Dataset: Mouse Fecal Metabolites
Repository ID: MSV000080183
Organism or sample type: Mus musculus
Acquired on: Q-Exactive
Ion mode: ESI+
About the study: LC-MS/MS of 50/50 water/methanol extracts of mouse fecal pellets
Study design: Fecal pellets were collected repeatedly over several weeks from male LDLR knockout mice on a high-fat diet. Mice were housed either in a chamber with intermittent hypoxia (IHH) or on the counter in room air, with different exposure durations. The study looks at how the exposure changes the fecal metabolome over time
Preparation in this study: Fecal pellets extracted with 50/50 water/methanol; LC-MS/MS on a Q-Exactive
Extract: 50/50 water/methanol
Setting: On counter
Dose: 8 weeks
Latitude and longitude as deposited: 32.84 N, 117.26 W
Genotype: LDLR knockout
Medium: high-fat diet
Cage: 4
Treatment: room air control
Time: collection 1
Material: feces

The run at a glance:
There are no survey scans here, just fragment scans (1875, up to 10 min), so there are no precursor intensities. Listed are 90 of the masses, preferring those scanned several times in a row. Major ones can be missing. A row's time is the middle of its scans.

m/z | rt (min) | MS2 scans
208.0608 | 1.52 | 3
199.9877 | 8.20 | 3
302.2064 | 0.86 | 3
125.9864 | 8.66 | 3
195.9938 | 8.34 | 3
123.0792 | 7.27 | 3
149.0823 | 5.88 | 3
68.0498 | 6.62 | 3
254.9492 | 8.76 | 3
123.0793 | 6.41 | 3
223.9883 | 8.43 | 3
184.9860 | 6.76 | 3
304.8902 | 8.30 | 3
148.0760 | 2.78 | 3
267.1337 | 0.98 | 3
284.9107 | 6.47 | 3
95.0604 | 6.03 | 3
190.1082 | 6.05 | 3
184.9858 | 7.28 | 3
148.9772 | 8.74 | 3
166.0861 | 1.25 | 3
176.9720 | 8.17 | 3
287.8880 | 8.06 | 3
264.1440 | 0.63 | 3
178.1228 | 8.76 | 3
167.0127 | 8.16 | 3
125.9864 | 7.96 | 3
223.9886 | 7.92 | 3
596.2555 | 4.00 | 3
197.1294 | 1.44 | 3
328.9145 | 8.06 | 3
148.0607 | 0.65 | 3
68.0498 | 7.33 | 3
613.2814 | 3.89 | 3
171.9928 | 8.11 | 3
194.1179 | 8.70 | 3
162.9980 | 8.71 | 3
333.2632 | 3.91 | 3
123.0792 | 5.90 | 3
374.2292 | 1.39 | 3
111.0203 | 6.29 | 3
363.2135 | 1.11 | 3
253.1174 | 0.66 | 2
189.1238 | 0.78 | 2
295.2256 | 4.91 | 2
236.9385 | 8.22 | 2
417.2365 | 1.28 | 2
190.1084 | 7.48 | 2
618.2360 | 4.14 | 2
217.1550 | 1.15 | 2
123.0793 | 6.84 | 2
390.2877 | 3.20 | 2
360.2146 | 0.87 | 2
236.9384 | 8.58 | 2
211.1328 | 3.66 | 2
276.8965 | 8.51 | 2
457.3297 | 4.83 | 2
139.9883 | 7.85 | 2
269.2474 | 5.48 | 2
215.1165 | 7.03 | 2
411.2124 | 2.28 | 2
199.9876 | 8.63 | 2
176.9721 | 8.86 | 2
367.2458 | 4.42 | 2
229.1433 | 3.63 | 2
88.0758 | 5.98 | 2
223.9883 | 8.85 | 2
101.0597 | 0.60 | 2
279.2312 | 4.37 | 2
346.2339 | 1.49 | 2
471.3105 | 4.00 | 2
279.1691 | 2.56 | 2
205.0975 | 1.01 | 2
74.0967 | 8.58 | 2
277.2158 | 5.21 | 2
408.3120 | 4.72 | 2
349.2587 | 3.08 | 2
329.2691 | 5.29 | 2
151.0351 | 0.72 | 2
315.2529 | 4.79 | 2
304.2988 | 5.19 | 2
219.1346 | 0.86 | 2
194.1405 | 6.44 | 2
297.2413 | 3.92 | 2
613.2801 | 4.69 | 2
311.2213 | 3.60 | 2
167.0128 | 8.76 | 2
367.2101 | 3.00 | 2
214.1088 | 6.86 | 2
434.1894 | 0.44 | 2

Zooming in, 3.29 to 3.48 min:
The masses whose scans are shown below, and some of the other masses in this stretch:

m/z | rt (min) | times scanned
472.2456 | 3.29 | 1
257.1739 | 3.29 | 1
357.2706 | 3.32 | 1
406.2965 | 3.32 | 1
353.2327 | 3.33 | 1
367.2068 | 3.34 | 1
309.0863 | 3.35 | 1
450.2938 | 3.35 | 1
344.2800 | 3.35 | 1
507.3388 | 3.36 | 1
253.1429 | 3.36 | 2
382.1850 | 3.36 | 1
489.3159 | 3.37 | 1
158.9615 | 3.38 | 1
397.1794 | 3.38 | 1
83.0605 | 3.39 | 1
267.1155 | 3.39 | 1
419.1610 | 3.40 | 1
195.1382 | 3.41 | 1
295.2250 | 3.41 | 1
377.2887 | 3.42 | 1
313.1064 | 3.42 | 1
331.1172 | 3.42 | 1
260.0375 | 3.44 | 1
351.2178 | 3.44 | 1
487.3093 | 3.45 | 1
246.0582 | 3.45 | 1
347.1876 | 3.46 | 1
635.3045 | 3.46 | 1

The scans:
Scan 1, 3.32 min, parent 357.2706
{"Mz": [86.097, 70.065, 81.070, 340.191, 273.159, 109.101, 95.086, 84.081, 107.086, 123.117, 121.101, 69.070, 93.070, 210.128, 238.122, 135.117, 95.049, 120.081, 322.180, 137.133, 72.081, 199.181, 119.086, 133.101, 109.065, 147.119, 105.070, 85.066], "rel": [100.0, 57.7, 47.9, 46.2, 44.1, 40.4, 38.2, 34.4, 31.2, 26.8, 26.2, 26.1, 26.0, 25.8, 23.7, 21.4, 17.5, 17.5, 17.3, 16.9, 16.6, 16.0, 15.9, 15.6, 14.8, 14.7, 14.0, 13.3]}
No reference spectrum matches. No confident formula. By mass alone: 137.133 C10H17+, 135.117 C10H15+, 133.101 C10H13+, 123.117 C9H15+, 120.081 C8H10N+, 119.086 C9H11+, 109.101 C8H13+, 107.086 C8H11+, 105.070 C8H9+, 95.086 C7H11+, 93.070 C7H9+, 86.097 C5H12N+, 85.066 C5H9O+, 84.081 C5H10N+, 81.070 C6H9+, 72.081 C4H10N+, 70.065 C4H8N+, 69.070 C5H9+. Possible markers: 120.081 (phenylalanine immonium), 86.097 (leucine or isoleucine immonium), 84.081 (lysine or pipecolate immonium).

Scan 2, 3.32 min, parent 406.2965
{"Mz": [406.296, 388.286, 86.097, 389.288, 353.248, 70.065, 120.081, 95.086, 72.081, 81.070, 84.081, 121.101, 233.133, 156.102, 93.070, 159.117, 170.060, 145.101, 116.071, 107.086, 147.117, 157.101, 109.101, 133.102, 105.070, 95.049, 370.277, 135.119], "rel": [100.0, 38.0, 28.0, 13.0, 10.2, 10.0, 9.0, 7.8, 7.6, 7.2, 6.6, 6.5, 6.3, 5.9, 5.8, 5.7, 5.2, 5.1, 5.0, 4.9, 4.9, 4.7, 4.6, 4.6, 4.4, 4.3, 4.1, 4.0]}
The ion is C24H40NO4+. Class: Steroids and steroid derivatives. A better scan would help confirm this.
Assigned peaks:
406.296 C24H40NO4+ precursor
388.286 C24H38NO3+ loss of H2O
370.277 C24H36NO2+ loss of 2 H2O
353.248 C24H33O2+ loss of 2 H2O + NH3
170.060 C11H8NO+
159.117 C12H15+
157.101 C12H13+
156.102 C8H14NO2+
147.117 C11H15+
145.101 C11H13+
133.102 C10H13+
120.081 C8H10N+
116.071 C5H10NO2+
109.101 C8H13+
107.086 C8H11+
105.070 C8H9+
95.086 C7H11+
95.049 C6H7O+
93.070 C7H9+
86.097 C5H12N+
84.081 C5H10N+
81.070 C6H9+
72.081 C4H10N+
70.065 C4H8N+

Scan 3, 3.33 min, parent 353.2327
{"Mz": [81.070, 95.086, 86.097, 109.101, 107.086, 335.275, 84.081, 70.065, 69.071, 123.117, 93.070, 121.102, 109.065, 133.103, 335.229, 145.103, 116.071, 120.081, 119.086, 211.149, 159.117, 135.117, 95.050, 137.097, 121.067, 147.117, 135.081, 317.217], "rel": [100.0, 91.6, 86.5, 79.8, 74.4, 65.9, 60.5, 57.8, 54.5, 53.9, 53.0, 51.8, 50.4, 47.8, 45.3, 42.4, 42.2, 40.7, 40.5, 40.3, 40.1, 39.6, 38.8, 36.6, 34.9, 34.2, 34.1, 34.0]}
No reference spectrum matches. Formula candidates: C21H29N4O+ 0.09. By mass alone: 159.117 C12H15+, 147.117 C11H15+, 135.117 C10H15+, 123.117 C9H15+, 120.081 C8H10N+, 119.086 C9H11+, 116.071 C5H10NO2+, 109.101 C8H13+, 107.086 C8H11+, 95.086 C7H11+, 95.050 C6H7O+, 93.070 C7H9+, 86.097 C5H12N+, 84.081 C5H10N+, 81.070 C6H9+, 70.065 C4H8N+, 69.071 C5H9+. Possible markers: 120.081 (phenylalanine immonium), 86.097 (leucine or isoleucine immonium), 84.081 (lysine or pipecolate immonium).

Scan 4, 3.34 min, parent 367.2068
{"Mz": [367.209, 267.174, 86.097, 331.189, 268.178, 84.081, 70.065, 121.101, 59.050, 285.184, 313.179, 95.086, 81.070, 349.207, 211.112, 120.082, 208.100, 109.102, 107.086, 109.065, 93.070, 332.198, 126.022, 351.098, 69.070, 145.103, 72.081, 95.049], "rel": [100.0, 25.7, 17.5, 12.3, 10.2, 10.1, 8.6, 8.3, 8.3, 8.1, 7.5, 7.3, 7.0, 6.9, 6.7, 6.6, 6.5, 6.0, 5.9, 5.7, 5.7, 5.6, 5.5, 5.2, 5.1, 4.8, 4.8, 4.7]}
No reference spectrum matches. No confident formula. By mass alone: 109.102 C8H13+, 107.086 C8H11+, 95.086 C7H11+, 93.070 C7H9+, 86.097 C5H12N+, 84.081 C5H10N+, 81.070 C6H9+, 72.081 C4H10N+, 70.065 C4H8N+, 69.070 C5H9+, 59.050 C3H7O+. Possible markers: 86.097 (leucine or isoleucine immonium), 84.081 (lysine or pipecolate immonium), 70.065 (proline immonium).

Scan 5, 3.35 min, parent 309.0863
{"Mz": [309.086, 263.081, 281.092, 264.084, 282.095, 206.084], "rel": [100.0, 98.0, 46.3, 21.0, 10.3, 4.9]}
[M+H]+ of C17H12N2O4, probably Flazin, O=C(O)c1cc2c([nH]c3ccccc32)c(-c2ccc(CO)o2)n1.
Possible structures for C17H12N2O4 [M+H]+ (probability):
Flazin, O=C(O)c1cc2c([nH]c3ccccc32)c(-c2ccc(CO)o2)n1, p=75%
other, p=25%
Assigned peaks:
309.086 C17H13N2O4+ precursor
281.092 C16H13N2O3+ loss of CO
263.081 C16H11N2O2+ loss of CH2O2

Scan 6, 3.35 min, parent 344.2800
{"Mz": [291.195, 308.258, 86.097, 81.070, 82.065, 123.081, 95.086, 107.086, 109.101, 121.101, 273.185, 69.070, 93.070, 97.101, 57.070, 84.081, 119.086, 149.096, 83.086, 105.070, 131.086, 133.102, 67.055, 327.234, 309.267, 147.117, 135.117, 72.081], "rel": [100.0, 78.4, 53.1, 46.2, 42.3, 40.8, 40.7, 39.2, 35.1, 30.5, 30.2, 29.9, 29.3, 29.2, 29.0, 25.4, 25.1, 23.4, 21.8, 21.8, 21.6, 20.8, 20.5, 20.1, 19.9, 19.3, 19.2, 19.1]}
The ion is C19H38NO4+.
Assigned peaks:
308.258 C19H34NO2+ loss of 2 H2O
149.096 C10H13O+
147.117 C11H15+
135.117 C10H15+
133.102 C10H13+
131.086 C10H11+
123.081 C8H11O+
119.086 C9H11+
109.101 C8H13+
107.086 C8H11+
105.070 C8H9+
97.101 C7H13+
95.086 C7H11+
93.070 C7H9+
86.097 C5H12N+
84.081 C5H10N+
83.086 C6H11+
82.065 C5H8N+
81.070 C6H9+
72.081 C4H10N+
69.070 C5H9+
67.055 C5H7+
57.070 C4H9+

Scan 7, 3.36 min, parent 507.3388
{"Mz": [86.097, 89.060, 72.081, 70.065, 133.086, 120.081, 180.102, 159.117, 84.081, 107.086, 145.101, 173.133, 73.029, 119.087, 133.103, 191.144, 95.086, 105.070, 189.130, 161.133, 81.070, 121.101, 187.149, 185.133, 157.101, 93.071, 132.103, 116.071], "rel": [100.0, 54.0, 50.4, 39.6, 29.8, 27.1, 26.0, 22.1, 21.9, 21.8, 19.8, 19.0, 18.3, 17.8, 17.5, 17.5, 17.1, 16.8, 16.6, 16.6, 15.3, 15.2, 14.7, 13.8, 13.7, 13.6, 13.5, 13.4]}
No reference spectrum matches. No confident formula. By mass alone: 173.133 C13H17+, 161.133 C12H17+, 159.117 C12H15+, 157.101 C12H13+, 145.101 C11H13+, 120.081 C8H10N+, 116.071 C5H10NO2+, 107.086 C8H11+, 105.070 C8H9+, 95.086 C7H11+, 93.071 C7H9+, 89.060 C4H9O2+, 86.097 C5H12N+, 84.081 C5H10N+, 81.070 C6H9+, 73.029 C3H5O2+, 72.081 C4H10N+, 70.065 C4H8N+. Possible markers: 120.081 (phenylalanine immonium), 89.060 (polyethylene glycol unit), 86.097 (leucine or isoleucine immonium).

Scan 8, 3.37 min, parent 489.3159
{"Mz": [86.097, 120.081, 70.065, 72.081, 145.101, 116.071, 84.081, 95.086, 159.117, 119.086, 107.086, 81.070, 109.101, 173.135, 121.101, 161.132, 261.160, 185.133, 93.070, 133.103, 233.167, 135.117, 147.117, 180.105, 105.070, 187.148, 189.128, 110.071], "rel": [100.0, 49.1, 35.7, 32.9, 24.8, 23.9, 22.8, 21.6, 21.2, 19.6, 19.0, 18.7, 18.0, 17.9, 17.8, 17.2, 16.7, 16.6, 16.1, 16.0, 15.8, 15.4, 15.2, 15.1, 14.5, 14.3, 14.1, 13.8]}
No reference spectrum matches. Formula candidates: C24H45N2O8+ 0.22. By mass alone: 159.117 C12H15+, 147.117 C11H15+, 145.101 C11H13+, 135.117 C10H15+, 120.081 C8H10N+, 119.086 C9H11+, 116.071 C5H10NO2+, 109.101 C8H13+, 107.086 C8H11+, 105.070 C8H9+, 95.086 C7H11+, 93.070 C7H9+, 86.097 C5H12N+, 84.081 C5H10N+, 81.070 C6H9+, 72.081 C4H10N+, 70.065 C4H8N+. Possible markers: 120.081 (phenylalanine immonium), 86.097 (leucine or isoleucine immonium), 84.081 (lysine or pipecolate immonium).

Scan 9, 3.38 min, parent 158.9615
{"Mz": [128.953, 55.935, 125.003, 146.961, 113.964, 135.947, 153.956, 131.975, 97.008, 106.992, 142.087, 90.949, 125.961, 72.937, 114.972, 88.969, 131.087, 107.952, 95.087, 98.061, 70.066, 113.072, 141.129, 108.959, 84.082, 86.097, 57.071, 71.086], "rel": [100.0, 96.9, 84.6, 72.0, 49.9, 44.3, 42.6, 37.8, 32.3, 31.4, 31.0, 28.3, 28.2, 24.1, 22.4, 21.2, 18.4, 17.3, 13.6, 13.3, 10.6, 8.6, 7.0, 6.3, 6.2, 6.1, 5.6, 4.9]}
Likely salt cluster ion.

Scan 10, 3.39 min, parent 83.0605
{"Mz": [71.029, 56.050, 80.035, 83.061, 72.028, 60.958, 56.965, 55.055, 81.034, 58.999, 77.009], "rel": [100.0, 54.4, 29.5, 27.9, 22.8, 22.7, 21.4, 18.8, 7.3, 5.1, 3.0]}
The ion is C4H7N2+. A better scan would help confirm this. Much of the strong signal is not assigned to this ion.

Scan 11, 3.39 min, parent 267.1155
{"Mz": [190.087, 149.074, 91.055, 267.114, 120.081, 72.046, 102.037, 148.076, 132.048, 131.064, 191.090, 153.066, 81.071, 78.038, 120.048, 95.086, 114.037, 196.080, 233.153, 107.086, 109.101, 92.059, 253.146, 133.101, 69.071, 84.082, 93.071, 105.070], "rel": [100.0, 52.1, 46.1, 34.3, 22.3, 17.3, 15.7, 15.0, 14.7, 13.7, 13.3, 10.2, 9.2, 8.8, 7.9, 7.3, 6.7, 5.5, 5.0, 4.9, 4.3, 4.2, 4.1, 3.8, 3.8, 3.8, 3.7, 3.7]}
[M+H]+ of C13H18N2O2S, probably 3-[(2-phenylacetyl)amino]-N-(2-sulfanylethyl)propanamide, O=C(CCNC(=O)Cc1ccccc1)NCCS. A better scan would help confirm this.
Possible structures for C13H18N2O2S [M+H]+ (probability):
3-[(2-phenylacetyl)amino]-N-(2-sulfanylethyl)propanamide, O=C(CCNC(=O)Cc1ccccc1)NCCS, p=71%
other, p=29%
Assigned peaks:
267.114 C13H19N2O2S+ precursor
196.080 C10H14NOS+ loss of C3H5NO
190.087 C11H12NO2+ from *C(=O)CCNC(=O)Cc1ccccc1
153.066 C7H9N2O2+
149.074 C5H13N2OS+ from *NCCC(=O)NCCS
148.076 C9H10NO+ from *CNC(=O)Cc1ccccc1
132.048 C5H10NOS+ from *CCC(=O)NCCS
131.064 C5H11N2S+
120.081 C8H10N+
120.048 C4H10NOS+ from *CC(=O)NCCS
114.037 C5H8NS+
109.101 C8H13+
107.086 C8H11+
102.037 C4H8NS+
95.086 C7H11+
91.055 C7H7+ benzyl/tropylium
81.071 C6H9+
78.038 C2H8NS+
72.046 C3H6NO+

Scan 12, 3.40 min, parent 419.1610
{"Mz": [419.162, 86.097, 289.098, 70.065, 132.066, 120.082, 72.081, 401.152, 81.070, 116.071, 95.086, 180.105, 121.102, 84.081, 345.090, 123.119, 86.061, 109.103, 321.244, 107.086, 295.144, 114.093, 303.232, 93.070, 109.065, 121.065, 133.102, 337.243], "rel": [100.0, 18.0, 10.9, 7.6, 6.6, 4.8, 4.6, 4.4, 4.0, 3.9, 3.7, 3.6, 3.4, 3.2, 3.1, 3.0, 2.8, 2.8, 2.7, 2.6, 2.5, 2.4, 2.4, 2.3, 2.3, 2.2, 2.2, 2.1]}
Likely formula C19H28N2O5S ([M+Na]+, ion C19H28N2NaO5S+). Another ion of the same compound would help confirm this.
Assigned peaks:
419.162 C19H28N2NaO5S+ precursor
401.152 C19H26N2NaO4S+ loss of H2O
345.090 C15H18N2NaO4S+ loss of C4H10O
180.105 C7H18NO2S+
133.102 C10H13+
132.066 C5H10NO3+
121.065 C8H9O+
116.071 C5H10NO2+
109.103 C8H13+
109.065 C7H9O+
107.086 C8H11+
95.086 C7H11+
93.070 C7H9+
86.097 C5H12N+
86.061 C4H8NO+
84.081 C5H10N+
81.070 C6H9+
72.081 C4H10N+
70.065 C4H8N+

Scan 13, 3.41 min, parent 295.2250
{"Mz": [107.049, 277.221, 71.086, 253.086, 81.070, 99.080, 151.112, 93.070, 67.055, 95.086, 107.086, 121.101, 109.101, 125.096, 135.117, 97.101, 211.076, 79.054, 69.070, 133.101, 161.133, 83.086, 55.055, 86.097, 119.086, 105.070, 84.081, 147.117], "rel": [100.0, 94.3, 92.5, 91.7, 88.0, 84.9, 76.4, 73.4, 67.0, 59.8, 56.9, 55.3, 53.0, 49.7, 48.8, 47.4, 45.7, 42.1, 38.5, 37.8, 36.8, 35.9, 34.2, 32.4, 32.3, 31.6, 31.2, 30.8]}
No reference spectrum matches. No confident formula. By mass alone: 161.133 C12H17+, 147.117 C11H15+, 135.117 C10H15+, 133.101 C10H13+, 119.086 C9H11+, 109.101 C8H13+, 107.086 C8H11+, 105.070 C8H9+, 97.101 C7H13+, 95.086 C7H11+, 93.070 C7H9+, 86.097 C5H12N+, 84.081 C5H10N+, 83.086 C6H11+, 81.070 C6H9+, 79.054 C6H7+, 71.086 C5H11+, 69.070 C5H9+, 67.055 C5H7+, 55.055 C4H7+. Possible markers: 86.097 (leucine or isoleucine immonium), 84.081 (lysine or pipecolate immonium).

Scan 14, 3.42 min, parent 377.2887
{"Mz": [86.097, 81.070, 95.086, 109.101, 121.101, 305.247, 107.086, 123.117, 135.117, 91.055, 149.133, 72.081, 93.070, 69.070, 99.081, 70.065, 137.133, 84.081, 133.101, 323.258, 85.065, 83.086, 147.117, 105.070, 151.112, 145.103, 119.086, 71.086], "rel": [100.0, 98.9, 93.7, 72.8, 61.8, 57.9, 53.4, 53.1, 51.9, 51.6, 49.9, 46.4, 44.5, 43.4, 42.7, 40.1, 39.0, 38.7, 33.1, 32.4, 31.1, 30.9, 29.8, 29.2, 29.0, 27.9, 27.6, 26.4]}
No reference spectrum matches. No confident formula. Mass differences fit 3 H2O to 323.258. By mass alone: 149.133 C11H17+, 147.117 C11H15+, 137.133 C10H17+, 135.117 C10H15+, 133.101 C10H13+, 123.117 C9H15+, 119.086 C9H11+, 109.101 C8H13+, 107.086 C8H11+, 105.070 C8H9+, 95.086 C7H11+, 93.070 C7H9+, 91.055 C7H7+, 86.097 C5H12N+, 84.081 C5H10N+, 83.086 C6H11+, 81.070 C6H9+, 72.081 C4H10N+, 71.086 C5H11+, 70.065 C4H8N+, 69.070 C5H9+. Possible markers: 91.055 (benzyl or tropylium), 86.097 (leucine or isoleucine immonium), 84.081 (lysine or pipecolate immonium).

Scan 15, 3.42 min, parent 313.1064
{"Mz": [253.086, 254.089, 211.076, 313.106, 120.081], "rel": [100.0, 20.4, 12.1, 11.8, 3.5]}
Ion formula probably C18H17O5+.
Possible structures for C18H16O5 [M+H]+ (probability):
Combretastatin D-1, O=C1CCc2ccc(O)c(c2)Oc2ccc(cc2)C2OC2CO1, p=26%
O=C1CCc2ccc(O)c(c2)Oc2cccc(c2)C2OC2CO1, p=4%
other, p=70%
Assigned peaks:
313.106 C18H17O5+ precursor
253.086 C16H13O3+ loss of C2H4O2
211.076 C14H11O2+

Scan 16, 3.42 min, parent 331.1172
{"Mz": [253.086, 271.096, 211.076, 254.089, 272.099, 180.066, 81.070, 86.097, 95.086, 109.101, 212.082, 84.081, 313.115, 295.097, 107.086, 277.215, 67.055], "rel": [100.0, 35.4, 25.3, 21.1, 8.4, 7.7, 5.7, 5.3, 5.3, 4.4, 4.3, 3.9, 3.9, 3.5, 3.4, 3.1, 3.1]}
Ion formula probably C18H19O6+.
Possible structures for C18H18O6 [M+H]+ (probability):
O=C(O)CCc1ccc(O)c(-c2cc(CCC(=O)O)ccc2O)c1, p=39%
O=C(O)CCc1ccc(Oc2cc(CCC(=O)O)ccc2O)cc1, p=4%
CC(=O)Oc1ccccc1C(O)C(O)c1ccccc1OC(C)=O, p=3%
other, p=54%
Assigned peaks:
271.096 C16H15O4+ loss of C2H4O2
253.086 C16H13O3+ loss of C2H6O3
211.076 C14H11O2+
109.101 C8H13+
95.086 C7H11+
81.070 C6H9+

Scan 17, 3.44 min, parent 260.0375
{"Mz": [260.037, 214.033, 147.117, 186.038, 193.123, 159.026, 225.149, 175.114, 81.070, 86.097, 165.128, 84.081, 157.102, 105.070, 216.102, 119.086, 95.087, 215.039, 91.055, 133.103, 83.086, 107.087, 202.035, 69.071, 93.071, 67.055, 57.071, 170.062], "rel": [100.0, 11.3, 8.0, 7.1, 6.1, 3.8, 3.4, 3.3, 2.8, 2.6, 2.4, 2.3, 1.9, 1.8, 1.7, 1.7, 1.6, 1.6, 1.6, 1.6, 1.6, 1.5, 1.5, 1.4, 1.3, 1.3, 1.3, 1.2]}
Ion formula probably C13H10NO3S+.

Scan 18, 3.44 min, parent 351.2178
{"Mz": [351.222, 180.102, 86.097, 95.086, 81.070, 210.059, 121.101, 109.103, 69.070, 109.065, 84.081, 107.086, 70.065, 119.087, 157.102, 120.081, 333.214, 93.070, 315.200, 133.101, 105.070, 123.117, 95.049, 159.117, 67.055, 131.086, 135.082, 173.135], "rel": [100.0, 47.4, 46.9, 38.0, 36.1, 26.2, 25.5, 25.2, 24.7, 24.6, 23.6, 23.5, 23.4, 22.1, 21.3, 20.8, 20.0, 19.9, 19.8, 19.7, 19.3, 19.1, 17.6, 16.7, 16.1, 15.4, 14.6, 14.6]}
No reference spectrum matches. Formula candidates: C21H27N4O+ 0.09. By mass alone: 159.117 C12H15+, 157.102 C12H13+, 133.101 C10H13+, 131.086 C10H11+, 123.117 C9H15+, 120.081 C8H10N+, 109.103 C8H13+, 107.086 C8H11+, 105.070 C8H9+, 95.086 C7H11+, 93.070 C7H9+, 86.097 C5H12N+, 84.081 C5H10N+, 81.070 C6H9+, 70.065 C4H8N+, 69.070 C5H9+, 67.055 C5H7+. Possible markers: 120.081 (phenylalanine immonium), 86.097 (leucine or isoleucine immonium), 84.081 (lysine or pipecolate immonium).

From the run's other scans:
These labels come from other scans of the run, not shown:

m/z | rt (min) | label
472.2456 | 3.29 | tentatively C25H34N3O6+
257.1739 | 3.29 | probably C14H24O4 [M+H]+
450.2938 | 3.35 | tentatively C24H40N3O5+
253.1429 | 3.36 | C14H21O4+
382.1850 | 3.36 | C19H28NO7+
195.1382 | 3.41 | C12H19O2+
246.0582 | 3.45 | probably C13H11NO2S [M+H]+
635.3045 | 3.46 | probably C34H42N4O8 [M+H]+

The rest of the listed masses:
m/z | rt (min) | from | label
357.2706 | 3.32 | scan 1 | unassigned
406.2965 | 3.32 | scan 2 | probably C24H40NO4+
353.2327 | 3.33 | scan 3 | unassigned
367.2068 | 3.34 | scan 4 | unassigned
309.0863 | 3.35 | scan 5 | likely Flazin, C17H12N2O4 [M+H]+
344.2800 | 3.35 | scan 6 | C19H38NO4+
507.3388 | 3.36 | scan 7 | unassigned
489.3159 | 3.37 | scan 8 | unassigned
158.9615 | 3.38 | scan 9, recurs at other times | probably a salt cluster ion (perhaps background, or a peak's tail)
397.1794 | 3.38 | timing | probably [M+H]+ of the molecule that gives 419.1610 (C19H28N2O5S)
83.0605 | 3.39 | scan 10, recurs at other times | probably C4H7N2+ (the spectrum may be mixed) (perhaps background, or a peak's tail)
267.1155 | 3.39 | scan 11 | likely 3-[(2-phenylacetyl)amino]-N-(2-sulfanylethyl)propanamide, C13H18N2O2S [M+H]+
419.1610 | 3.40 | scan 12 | probably C19H28N2O5S [M+Na]+
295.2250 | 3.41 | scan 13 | unassigned
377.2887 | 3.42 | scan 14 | unassigned
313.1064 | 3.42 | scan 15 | tentatively C18H17O5+
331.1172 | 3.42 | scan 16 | tentatively C18H19O6+
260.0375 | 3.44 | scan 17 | tentatively C13H10NO3S+
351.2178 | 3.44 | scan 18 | unassigned
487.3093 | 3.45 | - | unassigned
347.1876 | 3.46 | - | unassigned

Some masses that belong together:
- At 3.40 min, 2 masses probably come from one molecule, C19H28N2O5S: 419.1610 [M+Na]+ and 397.1794 [M+H]+.